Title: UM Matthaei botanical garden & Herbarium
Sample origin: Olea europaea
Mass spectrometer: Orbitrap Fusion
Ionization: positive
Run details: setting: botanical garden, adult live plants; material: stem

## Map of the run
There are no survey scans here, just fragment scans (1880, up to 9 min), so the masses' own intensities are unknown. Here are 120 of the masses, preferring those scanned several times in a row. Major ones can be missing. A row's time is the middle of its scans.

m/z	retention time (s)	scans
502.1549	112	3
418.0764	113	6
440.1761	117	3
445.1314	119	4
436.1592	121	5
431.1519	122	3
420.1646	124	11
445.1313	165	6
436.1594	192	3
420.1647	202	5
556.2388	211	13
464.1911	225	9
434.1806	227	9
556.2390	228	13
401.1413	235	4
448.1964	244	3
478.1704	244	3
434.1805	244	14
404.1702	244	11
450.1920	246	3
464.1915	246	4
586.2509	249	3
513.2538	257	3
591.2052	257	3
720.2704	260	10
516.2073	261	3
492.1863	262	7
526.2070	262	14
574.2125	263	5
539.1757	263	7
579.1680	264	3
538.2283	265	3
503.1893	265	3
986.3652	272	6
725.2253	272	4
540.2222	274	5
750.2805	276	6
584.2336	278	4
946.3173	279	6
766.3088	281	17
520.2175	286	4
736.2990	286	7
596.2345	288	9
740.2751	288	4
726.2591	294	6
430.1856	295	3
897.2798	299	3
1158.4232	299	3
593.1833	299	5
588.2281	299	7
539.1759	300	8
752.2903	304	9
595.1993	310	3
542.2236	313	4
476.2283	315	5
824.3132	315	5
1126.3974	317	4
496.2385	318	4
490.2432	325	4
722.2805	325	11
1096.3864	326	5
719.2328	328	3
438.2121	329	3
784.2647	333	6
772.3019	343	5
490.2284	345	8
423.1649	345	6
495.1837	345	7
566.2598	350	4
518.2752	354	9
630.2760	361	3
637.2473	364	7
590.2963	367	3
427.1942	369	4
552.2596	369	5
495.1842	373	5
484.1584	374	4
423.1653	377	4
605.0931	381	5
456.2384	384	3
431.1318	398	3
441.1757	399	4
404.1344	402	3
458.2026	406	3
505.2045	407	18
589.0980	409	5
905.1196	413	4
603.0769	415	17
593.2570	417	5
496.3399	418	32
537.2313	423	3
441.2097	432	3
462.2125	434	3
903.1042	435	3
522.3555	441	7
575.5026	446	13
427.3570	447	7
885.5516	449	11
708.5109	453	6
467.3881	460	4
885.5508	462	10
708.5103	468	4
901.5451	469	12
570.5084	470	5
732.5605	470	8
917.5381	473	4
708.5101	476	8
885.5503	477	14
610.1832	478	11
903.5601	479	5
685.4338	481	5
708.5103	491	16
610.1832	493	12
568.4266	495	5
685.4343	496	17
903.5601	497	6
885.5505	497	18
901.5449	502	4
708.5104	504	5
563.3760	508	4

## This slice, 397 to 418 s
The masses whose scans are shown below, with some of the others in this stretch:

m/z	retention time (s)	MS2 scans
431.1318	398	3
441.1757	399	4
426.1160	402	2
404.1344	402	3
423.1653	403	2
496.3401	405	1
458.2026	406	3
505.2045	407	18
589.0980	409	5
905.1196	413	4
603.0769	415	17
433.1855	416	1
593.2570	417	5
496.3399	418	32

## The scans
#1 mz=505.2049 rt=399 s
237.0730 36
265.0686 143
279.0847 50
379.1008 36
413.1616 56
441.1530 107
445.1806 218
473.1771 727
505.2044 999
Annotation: C24H34NaO10+; most likely C24H34O10 as [M+Na]+. No structure assigned.
Peak formulas, by exact mass: m/z 505.2044 C24H34NaO10+ precursor | m/z 473.1771 C23H30NaO9+ loss of CH4O | m/z 265.0686 C11H14NaO6+ | m/z 237.0730 C10H14NaO5+

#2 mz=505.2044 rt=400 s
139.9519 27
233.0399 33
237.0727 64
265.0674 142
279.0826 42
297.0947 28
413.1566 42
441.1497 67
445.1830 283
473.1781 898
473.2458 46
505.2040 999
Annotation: C24H34NaO10+; most likely C24H34O10 as [M+Na]+. No structure assigned.
Peak formulas, by exact mass: m/z 505.2040 C24H34NaO10+ precursor | m/z 473.1781 C23H30NaO9+ loss of CH4O | m/z 445.1830 C22H30NaO8+ loss of C2H4O2 | m/z 413.1566 C21H26NaO7+ loss of C3H8O3 | m/z 279.0826 C12H16NaO6+ | m/z 265.0674 C11H14NaO6+ | m/z 237.0727 C10H14NaO5+

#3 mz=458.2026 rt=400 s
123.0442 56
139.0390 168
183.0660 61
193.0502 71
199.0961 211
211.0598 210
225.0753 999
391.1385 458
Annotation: Tentative composition C21H32NO10+. This ion alone may not settle the call.
Peak formulas, by exact mass: m/z 391.1385 C20H23O8+ | m/z 225.0753 C11H13O5+ | m/z 211.0598 C10H11O5+ | m/z 199.0961 C10H15O4+ | m/z 193.0502 C10H9O4+ | m/z 139.0390 C7H7O3+ | m/z 123.0442 C7H7O2+

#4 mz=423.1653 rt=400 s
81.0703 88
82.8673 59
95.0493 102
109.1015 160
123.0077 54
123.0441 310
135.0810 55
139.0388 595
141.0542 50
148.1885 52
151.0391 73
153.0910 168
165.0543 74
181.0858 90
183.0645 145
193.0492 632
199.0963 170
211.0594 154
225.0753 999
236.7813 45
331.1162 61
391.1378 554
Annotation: Tentative composition C21H27O9+. This scan alone may not settle the call.
Peak formulas, by exact mass: m/z 391.1378 C20H23O8+ loss of CH4O | m/z 331.1162 C18H19O6+ loss of C3H8O3 | m/z 225.0753 C11H13O5+ loss of C10H14O4 | m/z 211.0594 C10H11O5+ | m/z 199.0963 C10H15O4+ | m/z 193.0492 C10H9O4+ | m/z 183.0645 C9H11O4+ | m/z 181.0858 C10H13O3+ | m/z 165.0543 C9H9O3+ | m/z 153.0910 C9H13O2+ | m/z 151.0391 C8H7O3+ | m/z 141.0542 C7H9O3+ | m/z 139.0388 C7H7O3+ | m/z 135.0810 C9H11O+ | m/z 123.0441 C7H7O2+ | m/z 109.1015 C8H13+ | m/z 95.0493 C6H7O+ | m/z 81.0703 C6H9+

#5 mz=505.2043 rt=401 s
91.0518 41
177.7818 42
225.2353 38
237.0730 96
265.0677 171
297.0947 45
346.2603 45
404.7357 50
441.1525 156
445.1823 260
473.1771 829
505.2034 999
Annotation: C24H34NaO10+; most likely C24H34O10 as [M+Na]+. No structure assigned.
Peak formulas, by exact mass: m/z 505.2034 C24H34NaO10+ precursor | m/z 473.1771 C23H30NaO9+ loss of CH4O | m/z 445.1823 C22H30NaO8+ loss of C2H4O2 | m/z 297.0947 C12H18NaO7+ | m/z 265.0677 C11H14NaO6+ | m/z 237.0730 C10H14NaO5+

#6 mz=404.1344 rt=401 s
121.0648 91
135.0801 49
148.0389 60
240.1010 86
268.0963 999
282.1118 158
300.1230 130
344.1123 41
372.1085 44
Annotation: Tentative composition C20H22NO8+.
Peak formulas, by exact mass: m/z 372.1085 C19H18NO7+ loss of CH4O | m/z 344.1123 C18H18NO6+ loss of C2H4O2 | m/z 300.1230 C17H18NO4+ loss of C3H4O4 | m/z 282.1118 C17H16NO3+ loss of C3H6O5 | m/z 268.0963 C16H14NO3+ loss of C4H8O5 | m/z 240.1010 C15H14NO2+ loss of C5H8O6 | m/z 148.0389 C8H6NO2+ | m/z 135.0801 C9H11O+ | m/z 121.0648 C8H9O+

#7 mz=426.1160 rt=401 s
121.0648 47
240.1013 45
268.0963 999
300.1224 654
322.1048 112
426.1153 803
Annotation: Tentative formulas, best first: C20H21NNaO8+, score 0.55. Top candidate: [M+Na]+ of C20H21NO8. Under C20H21NNaO8+: peaks explained: 322.1048 C17H17NNaO4+, 300.1224 C17H18NO4+, 268.0963 C16H14NO3+, 240.1013 C15H14NO2+, 121.0648 C8H9O+.

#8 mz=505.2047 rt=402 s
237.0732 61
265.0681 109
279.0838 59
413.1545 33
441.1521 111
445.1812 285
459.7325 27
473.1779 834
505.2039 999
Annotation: C24H34NaO10+; most likely C24H34O10 as [M+Na]+. No structure assigned.
Peak formulas, by exact mass: m/z 505.2039 C24H34NaO10+ precursor | m/z 473.1779 C23H30NaO9+ loss of CH4O | m/z 445.1812 C22H30NaO8+ loss of C2H4O2 | m/z 279.0838 C12H16NaO6+ | m/z 265.0681 C11H14NaO6+ | m/z 237.0732 C10H14NaO5+

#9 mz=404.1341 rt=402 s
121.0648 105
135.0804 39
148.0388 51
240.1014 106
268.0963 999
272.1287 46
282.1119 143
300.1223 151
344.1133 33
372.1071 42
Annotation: Tentative composition C20H22NO8+.
Peak formulas, by exact mass: m/z 372.1071 C19H18NO7+ loss of CH4O | m/z 300.1223 C17H18NO4+ loss of C3H4O4 | m/z 282.1119 C17H16NO3+ loss of C3H6O5 | m/z 272.1287 C16H18NO3+ loss of C4H4O5 | m/z 268.0963 C16H14NO3+ loss of C4H8O5 | m/z 240.1014 C15H14NO2+ loss of C5H8O6 | m/z 148.0388 C8H6NO2+ | m/z 121.0648 C8H9O+

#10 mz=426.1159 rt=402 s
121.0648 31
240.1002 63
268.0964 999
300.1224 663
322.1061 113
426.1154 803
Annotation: No annotation.

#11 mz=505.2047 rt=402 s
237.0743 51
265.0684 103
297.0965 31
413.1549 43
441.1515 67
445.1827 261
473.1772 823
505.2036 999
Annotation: C24H34NaO10+; most likely C24H34O10 as [M+Na]+. No structure assigned.
Peak formulas, by exact mass: m/z 505.2036 C24H34NaO10+ precursor | m/z 473.1772 C23H30NaO9+ loss of CH4O | m/z 445.1827 C22H30NaO8+ loss of C2H4O2 | m/z 413.1549 C21H26NaO7+ loss of C3H8O3 | m/z 265.0684 C11H14NaO6+

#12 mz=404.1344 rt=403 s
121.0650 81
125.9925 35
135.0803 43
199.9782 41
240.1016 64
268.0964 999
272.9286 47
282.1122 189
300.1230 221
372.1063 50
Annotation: Tentative composition C20H22NO8+.
Peak formulas, by exact mass: m/z 372.1063 C19H18NO7+ loss of CH4O | m/z 300.1230 C17H18NO4+ loss of C3H4O4 | m/z 282.1122 C17H16NO3+ loss of C3H6O5 | m/z 268.0964 C16H14NO3+ loss of C4H8O5 | m/z 240.1016 C15H14NO2+ loss of C5H8O6 | m/z 135.0803 C9H11O+ | m/z 121.0650 C8H9O+

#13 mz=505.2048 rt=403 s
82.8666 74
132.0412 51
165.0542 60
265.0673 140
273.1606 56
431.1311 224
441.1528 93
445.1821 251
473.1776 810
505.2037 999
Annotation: C24H34NaO10+; most likely C24H34O10 as [M+Na]+. No structure assigned.
Peak formulas, by exact mass: m/z 505.2037 C24H34NaO10+ precursor | m/z 473.1776 C23H30NaO9+ loss of CH4O | m/z 445.1821 C22H30NaO8+ loss of C2H4O2 | m/z 431.1311 C20H24NaO9+ loss of C4H10O | m/z 265.0673 C11H14NaO6+ | m/z 165.0542 C9H9O3+

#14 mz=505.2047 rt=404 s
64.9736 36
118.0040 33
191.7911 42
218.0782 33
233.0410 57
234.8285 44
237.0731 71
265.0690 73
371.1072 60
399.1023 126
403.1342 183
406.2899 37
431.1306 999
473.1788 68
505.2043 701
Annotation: Tentative composition C24H34NaO10+. This scan alone may not settle the call.
Peak formulas, by exact mass: m/z 505.2043 C24H34NaO10+ precursor | m/z 473.1788 C23H30NaO9+ loss of CH4O | m/z 431.1306 C20H24NaO9+ loss of C4H10O | m/z 403.1342 C19H24NaO8+ loss of C5H10O2 | m/z 237.0731 C10H14NaO5+ | m/z 233.0410 C10H10NaO5+

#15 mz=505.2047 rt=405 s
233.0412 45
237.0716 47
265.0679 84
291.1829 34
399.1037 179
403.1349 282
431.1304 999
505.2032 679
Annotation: Tentative composition C24H34NaO10+. This scan alone may not settle the call.
Peak formulas, by exact mass: m/z 505.2032 C24H34NaO10+ precursor | m/z 431.1304 C20H24NaO9+ loss of C4H10O | m/z 403.1349 C19H24NaO8+ loss of C5H10O2 | m/z 265.0679 C11H14NaO6+ | m/z 233.0412 C10H10NaO5+

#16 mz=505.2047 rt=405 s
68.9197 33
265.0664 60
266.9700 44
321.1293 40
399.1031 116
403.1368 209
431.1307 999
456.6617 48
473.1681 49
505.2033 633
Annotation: Tentative composition C24H34NaO10+. This scan alone may not settle the call.
Peak formulas, by exact mass: m/z 505.2033 C24H34NaO10+ precursor | m/z 431.1307 C20H24NaO9+ loss of C4H10O | m/z 321.1293 C15H22NaO6+ loss of C9H12O4

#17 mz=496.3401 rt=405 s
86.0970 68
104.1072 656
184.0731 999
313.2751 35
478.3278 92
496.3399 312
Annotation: LPC 16:0, C24H50NO7P, [M+H]+; lysophosphatidylcholine by its class-specific fragments.
Peak formulas, by exact mass: m/z 496.3399 C24H51NO7P+ precursor | m/z 478.3278 C24H49NO6P+ loss of H2O | m/z 184.0731 C5H15NO4P+ | m/z 104.1072 C5H14NO+ | m/z 86.0970 C5H12N+

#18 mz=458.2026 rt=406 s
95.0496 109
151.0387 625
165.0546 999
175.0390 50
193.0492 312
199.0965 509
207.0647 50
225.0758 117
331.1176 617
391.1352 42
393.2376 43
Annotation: Tentative formulas, best first: C21H32NO10+, score 0.60; C22H36NO5S2+, score 0.22. Top candidate: [M+NH4]+ of C21H28O10. Under C21H32NO10+: assigned ions: 331.1176 C18H19O6+, 225.0758 C11H13O5+, 207.0647 C11H11O4+, 199.0965 C10H15O4+, 193.0492 C10H9O4+, 175.0390 C10H7O3+, 165.0546 C9H9O3+, 151.0387 C8H7O3+, 95.0496 C6H7O+.

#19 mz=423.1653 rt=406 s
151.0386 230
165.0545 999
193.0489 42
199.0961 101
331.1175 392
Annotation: The ion is C21H27O9+. Class: Prenol lipids.
Peak formulas, by exact mass: m/z 331.1175 C18H19O6+ loss of C3H8O3 | m/z 199.0961 C10H15O4+ | m/z 193.0489 C10H9O4+ | m/z 165.0545 C9H9O3+ | m/z 151.0386 C8H7O3+

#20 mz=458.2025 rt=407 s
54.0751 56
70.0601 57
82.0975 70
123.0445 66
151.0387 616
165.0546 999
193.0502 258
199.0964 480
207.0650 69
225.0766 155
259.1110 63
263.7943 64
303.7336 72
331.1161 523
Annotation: Not annotated.

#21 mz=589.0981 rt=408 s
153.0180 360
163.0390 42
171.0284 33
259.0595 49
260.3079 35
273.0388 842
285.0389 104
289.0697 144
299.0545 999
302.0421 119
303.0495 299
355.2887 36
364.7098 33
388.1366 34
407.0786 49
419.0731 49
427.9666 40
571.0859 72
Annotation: C30H21O13+; most likely C30H20O13 as [M+H]+. No structure assigned.
Peak formulas, by exact mass: m/z 571.0859 C30H19O12+ loss of H2O | m/z 303.0495 C15H11O7+ | m/z 302.0421 C15H10O7+• | m/z 299.0545 C16H11O6+ | m/z 289.0697 C15H13O6+ | m/z 285.0389 C15H9O6+ | m/z 273.0388 C14H9O6+ | m/z 259.0595 C14H11O5+ | m/z 163.0390 C9H7O3+ | m/z 153.0180 C7H5O4+

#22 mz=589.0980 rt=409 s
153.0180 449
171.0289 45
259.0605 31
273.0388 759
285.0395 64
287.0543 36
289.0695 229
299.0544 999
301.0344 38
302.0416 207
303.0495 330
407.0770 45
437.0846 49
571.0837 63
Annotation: The ion is C30H21O13+.
Peak formulas, by exact mass: m/z 437.0846 C23H17O9+ loss of C7H4O4 | m/z 407.0770 C22H15O8+ loss of C8H6O5 | m/z 303.0495 C15H11O7+ | m/z 302.0416 C15H10O7+• | m/z 299.0544 C16H11O6+ | m/z 289.0695 C15H13O6+ | m/z 285.0395 C15H9O6+ | m/z 273.0388 C14H9O6+ | m/z 171.0289 C7H7O5+ | m/z 153.0180 C7H5O4+

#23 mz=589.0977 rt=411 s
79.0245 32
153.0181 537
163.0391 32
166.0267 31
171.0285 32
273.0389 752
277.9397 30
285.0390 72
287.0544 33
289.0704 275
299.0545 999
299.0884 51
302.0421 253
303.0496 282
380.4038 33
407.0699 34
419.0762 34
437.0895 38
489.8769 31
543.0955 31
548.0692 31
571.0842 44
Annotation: C30H21O13+; most likely C30H20O13 as [M+H]+. No structure assigned.
Peak formulas, by exact mass: m/z 571.0842 C30H19O12+ loss of H2O | m/z 303.0496 C15H11O7+ | m/z 302.0421 C15H10O7+• | m/z 299.0545 C16H11O6+ | m/z 289.0704 C15H13O6+ | m/z 285.0390 C15H9O6+ | m/z 273.0389 C14H9O6+ | m/z 153.0181 C7H5O4+

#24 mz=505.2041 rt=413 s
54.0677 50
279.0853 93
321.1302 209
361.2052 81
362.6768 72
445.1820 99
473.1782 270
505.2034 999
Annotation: Tentative composition C24H34NaO10+.
Peak formulas, by exact mass: m/z 505.2034 C24H34NaO10+ precursor | m/z 473.1782 C23H30NaO9+ loss of CH4O | m/z 445.1820 C22H30NaO8+ loss of C2H4O2 | m/z 321.1302 C15H22NaO6+ loss of C9H12O4 | m/z 279.0853 C14H15O6+

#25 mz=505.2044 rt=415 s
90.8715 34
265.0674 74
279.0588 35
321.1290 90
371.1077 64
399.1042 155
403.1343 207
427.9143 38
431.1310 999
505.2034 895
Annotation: Tentative composition C24H34NaO10+. This scan alone may not settle the call.
Peak formulas, by exact mass: m/z 505.2034 C24H34NaO10+ precursor | m/z 431.1310 C20H24NaO9+ loss of C4H10O | m/z 403.1343 C19H24NaO8+ loss of C5H10O2 | m/z 265.0674 C11H14NaO6+

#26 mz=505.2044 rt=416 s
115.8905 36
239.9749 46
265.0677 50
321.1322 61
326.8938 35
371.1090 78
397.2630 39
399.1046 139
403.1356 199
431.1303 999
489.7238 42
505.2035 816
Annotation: Tentative composition C24H34NaO10+. This scan alone may not settle the call.
Peak formulas, by exact mass: m/z 505.2035 C24H34NaO10+ precursor | m/z 431.1303 C20H24NaO9+ loss of C4H10O | m/z 403.1356 C19H24NaO8+ loss of C5H10O2 | m/z 371.1090 C18H20NaO7+ loss of C6H14O3 | m/z 321.1322 C17H21O6+ loss of C7H13NaO4 | m/z 265.0677 C11H14NaO6+

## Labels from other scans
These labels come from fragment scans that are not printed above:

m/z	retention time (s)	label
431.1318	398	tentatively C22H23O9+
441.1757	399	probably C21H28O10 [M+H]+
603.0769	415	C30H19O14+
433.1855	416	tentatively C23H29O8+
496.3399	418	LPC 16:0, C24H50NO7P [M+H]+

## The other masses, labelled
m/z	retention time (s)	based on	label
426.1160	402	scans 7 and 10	unknown
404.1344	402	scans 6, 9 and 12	tentatively C20H22NO8+
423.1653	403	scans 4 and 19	tentatively C21H27O9+
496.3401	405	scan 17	LPC 16:0, C24H50NO7P [M+H]+
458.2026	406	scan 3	tentatively C21H32NO10+
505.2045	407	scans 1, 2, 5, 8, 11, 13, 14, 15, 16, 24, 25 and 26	probably C24H34O10 [M+Na]+
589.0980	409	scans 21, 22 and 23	probably C30H20O13 [M+H]+
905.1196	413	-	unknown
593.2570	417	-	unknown